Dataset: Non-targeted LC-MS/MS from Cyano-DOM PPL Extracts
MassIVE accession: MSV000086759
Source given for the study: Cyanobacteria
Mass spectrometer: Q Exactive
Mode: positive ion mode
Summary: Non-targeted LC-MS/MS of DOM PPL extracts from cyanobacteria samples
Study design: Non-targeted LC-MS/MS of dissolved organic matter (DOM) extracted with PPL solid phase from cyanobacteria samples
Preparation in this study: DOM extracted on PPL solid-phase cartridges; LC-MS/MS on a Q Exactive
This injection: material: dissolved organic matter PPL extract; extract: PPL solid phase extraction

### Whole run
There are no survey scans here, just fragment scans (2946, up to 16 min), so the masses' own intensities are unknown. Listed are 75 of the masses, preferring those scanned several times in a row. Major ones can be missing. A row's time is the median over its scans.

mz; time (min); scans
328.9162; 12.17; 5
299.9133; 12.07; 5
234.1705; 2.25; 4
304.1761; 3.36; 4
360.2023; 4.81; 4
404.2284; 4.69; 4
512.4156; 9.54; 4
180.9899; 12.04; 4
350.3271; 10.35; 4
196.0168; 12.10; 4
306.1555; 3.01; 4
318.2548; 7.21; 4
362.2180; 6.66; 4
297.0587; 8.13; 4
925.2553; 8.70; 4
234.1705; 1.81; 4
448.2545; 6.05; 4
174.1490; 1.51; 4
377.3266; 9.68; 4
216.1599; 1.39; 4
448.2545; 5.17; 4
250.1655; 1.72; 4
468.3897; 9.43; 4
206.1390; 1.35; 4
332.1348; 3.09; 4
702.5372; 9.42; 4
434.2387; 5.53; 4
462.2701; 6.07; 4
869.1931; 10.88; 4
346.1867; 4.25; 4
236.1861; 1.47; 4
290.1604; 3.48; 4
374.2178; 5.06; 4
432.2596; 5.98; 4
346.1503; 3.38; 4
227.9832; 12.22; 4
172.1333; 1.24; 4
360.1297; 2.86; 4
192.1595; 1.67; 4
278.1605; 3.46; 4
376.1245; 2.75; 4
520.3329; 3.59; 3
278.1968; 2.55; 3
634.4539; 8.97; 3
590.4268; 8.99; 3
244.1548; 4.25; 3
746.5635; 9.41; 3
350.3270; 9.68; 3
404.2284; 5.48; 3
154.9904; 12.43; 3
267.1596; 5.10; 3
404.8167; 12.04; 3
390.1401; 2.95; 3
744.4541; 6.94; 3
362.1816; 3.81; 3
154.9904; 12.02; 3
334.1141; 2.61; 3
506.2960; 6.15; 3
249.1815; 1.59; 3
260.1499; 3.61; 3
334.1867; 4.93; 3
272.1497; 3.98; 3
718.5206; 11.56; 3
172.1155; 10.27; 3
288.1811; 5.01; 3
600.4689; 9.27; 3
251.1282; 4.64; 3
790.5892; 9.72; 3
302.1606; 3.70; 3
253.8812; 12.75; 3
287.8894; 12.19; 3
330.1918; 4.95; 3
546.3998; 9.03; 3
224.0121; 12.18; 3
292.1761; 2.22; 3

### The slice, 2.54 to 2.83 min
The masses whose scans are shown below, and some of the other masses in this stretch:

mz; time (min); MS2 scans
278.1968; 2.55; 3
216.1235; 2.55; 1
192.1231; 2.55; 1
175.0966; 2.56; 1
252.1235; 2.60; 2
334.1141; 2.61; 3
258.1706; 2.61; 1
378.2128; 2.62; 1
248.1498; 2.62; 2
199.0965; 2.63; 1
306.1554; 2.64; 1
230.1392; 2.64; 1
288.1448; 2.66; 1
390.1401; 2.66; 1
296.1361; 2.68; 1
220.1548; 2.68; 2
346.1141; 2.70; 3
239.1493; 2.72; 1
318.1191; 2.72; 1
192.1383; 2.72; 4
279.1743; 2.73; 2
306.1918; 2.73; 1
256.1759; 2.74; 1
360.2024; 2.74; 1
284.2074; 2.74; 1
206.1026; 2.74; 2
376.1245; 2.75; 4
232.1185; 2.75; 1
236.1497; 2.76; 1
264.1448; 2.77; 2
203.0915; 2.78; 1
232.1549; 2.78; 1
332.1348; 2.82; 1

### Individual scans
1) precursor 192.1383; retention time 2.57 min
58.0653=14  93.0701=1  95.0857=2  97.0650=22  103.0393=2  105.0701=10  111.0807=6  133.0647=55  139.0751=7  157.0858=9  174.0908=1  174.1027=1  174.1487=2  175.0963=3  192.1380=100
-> Ion formula C12H18NO+; adduct and structure open. (p = 0.98).
Possible structures for C12H18NO [M]+ (probability):
(4-acetylphenyl)methyl-trimethylazanium, CC(=O)c1ccc(C[N+](C)(C)C)cc1 (0.40)
trimethyl-(2-oxo-1-phenylpropyl)azanium, CC(=O)C(c1ccccc1)[N+](C)(C)C (0.04)
other (0.56)

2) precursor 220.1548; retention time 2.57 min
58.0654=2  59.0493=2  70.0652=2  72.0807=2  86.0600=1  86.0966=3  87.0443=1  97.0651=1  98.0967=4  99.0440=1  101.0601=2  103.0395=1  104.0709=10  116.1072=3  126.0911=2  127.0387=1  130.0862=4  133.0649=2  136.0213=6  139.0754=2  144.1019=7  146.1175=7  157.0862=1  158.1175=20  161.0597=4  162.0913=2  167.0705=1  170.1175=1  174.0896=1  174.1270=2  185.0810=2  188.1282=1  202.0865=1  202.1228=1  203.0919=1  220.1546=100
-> Assigned product ions: 158.1175 C8H16NO2+, 146.1175 C7H16NO2+, 144.1019 C7H14NO2+, 104.0709 C4H10NO2+. Ion C10H22NO4+, likely [M+H]+ of C10H21NO4; structure open. (p = 0.86)

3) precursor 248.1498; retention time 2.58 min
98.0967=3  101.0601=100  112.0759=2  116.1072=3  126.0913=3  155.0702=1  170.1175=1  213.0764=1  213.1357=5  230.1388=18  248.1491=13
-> Fragment formulas: 230.1388 C11H20NO4+, 101.0601 C5H9O2+. Ion formula C11H22NO5+; adduct and structure open. (p = 0.99)

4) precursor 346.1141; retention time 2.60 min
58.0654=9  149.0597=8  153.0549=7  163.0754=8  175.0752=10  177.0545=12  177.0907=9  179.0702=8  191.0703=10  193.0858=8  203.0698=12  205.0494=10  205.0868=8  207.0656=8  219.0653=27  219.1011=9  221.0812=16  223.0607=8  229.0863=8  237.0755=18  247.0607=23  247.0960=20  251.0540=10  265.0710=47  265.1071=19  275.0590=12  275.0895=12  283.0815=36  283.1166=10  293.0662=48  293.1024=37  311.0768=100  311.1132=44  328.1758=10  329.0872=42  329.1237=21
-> Ion C14H20NO9+, likely [M+NH4]+ of C14H16O9; structure open. (p = 0.99)

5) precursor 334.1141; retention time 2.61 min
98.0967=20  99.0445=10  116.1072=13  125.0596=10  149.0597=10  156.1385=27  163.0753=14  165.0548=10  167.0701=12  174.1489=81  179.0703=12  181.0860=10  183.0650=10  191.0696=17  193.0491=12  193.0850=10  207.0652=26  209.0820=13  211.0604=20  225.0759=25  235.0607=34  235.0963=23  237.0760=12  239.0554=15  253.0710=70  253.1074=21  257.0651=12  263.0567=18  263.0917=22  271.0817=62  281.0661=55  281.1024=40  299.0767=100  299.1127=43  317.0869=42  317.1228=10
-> Ion formula C13H20NO9+; adduct and structure open. (p = 0.99)

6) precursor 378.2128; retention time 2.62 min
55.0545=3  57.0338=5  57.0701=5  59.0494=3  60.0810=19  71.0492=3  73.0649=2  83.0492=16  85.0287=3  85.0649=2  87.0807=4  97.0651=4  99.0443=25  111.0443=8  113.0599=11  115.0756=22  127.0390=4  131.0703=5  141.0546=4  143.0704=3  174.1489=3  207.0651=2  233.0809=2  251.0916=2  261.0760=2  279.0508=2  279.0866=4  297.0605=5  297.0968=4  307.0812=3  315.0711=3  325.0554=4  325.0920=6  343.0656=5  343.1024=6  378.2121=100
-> Best ion formula, uncertain: C17H32NO8+. This ion alone may not settle the call. (p = 0.54)

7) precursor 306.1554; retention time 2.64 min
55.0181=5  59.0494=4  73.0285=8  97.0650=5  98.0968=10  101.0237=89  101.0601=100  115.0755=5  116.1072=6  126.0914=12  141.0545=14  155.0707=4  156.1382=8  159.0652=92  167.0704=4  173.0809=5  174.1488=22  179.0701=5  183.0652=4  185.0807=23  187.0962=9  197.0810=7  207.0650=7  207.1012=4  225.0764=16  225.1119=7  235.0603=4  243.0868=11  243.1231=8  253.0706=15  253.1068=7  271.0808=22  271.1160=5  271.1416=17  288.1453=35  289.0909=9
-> Ion formula C13H24NO7+; adduct and structure open. (p = 0.94)

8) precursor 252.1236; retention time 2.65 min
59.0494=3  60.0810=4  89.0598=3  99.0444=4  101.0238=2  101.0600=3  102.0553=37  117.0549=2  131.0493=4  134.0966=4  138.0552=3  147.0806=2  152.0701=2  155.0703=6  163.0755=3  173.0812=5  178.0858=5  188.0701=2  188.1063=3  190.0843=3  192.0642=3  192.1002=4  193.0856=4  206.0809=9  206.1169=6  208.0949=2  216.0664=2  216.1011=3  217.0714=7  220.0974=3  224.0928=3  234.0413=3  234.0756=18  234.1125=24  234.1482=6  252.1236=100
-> Ion C13H18NO4+, likely [M+H]+ of C13H17NO4; structure open. (p = 0.94)

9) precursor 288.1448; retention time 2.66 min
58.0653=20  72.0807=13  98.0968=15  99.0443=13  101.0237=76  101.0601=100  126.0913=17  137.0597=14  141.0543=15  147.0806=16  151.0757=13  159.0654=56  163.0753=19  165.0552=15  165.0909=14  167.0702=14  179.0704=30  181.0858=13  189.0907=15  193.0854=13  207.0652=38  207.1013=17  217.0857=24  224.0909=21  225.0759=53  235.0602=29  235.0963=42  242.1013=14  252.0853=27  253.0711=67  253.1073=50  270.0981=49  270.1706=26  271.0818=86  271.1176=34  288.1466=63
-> Mass differences fit NH3 to 271.1176, H2O + NH3 to 253.1073, C2H6O to 242.1013, C6H10O5 to 126.0913. Fragment formulas: 101.0601 C5H9O2+, 101.0237 C4H5O3+. Best ion formula, uncertain: C13H22NO6+. (p = 0.81)

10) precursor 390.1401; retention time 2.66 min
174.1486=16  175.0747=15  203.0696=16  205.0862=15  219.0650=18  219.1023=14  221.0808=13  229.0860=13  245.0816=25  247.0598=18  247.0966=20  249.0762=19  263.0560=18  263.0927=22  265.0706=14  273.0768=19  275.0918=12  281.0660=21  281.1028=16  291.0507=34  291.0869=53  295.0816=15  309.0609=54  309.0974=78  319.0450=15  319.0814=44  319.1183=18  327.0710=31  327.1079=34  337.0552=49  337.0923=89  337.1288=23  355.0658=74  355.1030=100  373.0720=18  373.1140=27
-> Ion C16H24NO10+, likely [M+NH4]+ of C16H20O10; structure open. (p = 0.95)

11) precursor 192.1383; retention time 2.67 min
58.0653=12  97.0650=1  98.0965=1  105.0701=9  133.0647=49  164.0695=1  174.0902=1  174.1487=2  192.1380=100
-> Ion formula C12H18NO+; adduct and structure open. (p = 0.91)

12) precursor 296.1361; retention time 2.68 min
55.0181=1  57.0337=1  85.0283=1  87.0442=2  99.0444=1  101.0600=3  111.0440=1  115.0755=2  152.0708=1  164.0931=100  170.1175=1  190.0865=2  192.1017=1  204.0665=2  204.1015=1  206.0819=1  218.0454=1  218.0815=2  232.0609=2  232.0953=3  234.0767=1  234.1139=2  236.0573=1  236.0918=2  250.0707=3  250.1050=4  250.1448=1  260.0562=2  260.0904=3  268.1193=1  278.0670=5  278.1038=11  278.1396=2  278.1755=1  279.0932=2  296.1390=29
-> Mass differences fit C5H8O4 to 164.0931. Ion C12H18N5O4+, likely [M+H]+ of C12H17N5O4; structure open. (p = 0.95).
Possible structures for C12H17N5O4 [M+H]+ (probability):
N6,N6-Dimethyladenosine, CN(C)c1ncnc2c1ncn2C1OC(CO)C(O)C1O (0.11)
n6-ethyladenosine, CCNc1ncnc2c1ncn2C1OC(CO)C(O)C1O (0.07)
other (0.82)

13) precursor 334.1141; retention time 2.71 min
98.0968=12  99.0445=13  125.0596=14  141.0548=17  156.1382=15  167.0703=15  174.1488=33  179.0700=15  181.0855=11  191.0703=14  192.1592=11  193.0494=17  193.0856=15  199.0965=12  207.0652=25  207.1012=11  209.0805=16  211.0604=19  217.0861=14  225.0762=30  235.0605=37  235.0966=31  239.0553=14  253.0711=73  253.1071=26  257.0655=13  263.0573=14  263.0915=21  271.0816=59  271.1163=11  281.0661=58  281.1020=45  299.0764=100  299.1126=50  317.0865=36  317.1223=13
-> Fragment formulas: 299.0764 C13H15O8+, 281.0661 C13H13O7+, 271.0816 C12H15O7+, 253.0711 C12H13O6+. Ion C13H20NO9+, likely [M+NH4]+ of C13H16O9; structure open. (p = 0.97)

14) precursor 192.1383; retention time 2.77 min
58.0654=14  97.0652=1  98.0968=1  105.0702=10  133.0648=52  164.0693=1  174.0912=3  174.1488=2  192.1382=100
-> Ion formula C12H18NO+; adduct and structure open. (p = 0.91)

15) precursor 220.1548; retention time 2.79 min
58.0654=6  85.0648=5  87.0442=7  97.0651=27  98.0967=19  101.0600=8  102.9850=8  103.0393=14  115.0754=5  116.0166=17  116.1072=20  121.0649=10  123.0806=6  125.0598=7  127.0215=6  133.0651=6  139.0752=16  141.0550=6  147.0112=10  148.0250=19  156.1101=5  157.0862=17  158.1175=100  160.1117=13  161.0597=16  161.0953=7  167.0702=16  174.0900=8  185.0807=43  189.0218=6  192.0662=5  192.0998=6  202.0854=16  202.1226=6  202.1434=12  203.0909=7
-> Ion C10H22NO4+, likely [M+H]+ of C10H21NO4; structure open. (p = 0.90).
Possible structures for C10H21NO4 [M+H]+ (probability):
Miglustat, CCCCN1CC(O)C(O)C(O)C1CO (0.40)
other (0.60)

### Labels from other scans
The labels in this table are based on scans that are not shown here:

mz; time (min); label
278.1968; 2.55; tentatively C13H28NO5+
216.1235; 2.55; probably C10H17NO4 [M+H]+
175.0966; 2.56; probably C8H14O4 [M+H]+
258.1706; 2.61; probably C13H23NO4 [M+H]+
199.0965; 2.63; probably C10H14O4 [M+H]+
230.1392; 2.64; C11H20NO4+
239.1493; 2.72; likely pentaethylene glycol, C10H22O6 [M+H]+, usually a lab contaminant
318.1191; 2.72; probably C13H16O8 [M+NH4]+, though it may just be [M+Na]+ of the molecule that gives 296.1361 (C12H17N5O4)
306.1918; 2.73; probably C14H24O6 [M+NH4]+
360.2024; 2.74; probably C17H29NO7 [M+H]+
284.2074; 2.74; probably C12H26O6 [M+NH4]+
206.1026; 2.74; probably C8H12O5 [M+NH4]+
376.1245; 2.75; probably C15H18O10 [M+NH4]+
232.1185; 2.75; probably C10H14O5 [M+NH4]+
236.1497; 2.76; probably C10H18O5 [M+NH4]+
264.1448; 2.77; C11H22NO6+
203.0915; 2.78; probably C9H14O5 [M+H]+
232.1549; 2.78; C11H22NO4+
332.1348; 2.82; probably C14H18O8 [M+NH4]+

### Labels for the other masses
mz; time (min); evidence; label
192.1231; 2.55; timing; probably [M+NH4]+ of the molecule that gives 175.0966 (C8H14O4)
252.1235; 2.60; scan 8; probably C13H17NO4 [M+H]+
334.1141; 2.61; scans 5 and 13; probably C13H16O9 [M+NH4]+
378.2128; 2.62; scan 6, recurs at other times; tentatively C17H32NO8+ (perhaps background, or a peak's tail)
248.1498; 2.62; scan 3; C11H22NO5+, in a PEG-type series, so probably a contaminant
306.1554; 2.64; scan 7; C13H24NO7+
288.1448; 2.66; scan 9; tentatively C13H22NO6+
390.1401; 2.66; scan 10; probably C16H20O10 [M+NH4]+
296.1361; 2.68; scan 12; probably C12H17N5O4 [M+H]+
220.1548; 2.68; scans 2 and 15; probably C10H21NO4 [M+H]+
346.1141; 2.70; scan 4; probably C14H16O9 [M+NH4]+
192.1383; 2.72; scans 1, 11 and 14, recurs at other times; C12H18NO+ (perhaps background, or a peak's tail)
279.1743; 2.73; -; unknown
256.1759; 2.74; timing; probably [M+NH4]+ of the molecule that gives 239.1493 (likely pentaethylene glycol), usually a lab contaminant

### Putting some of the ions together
- At 2.56 min, 2 masses probably come from one molecule, C8H14O4: 175.0966 [M+H]+ and 192.1231 [M+NH4]+.
- At 2.72 min, 2 masses probably come from one molecule, likely pentaethylene glycol (C10H22O6), usually a lab contaminant: 239.1493 [M+H]+ and 256.1759 [M+NH4]+.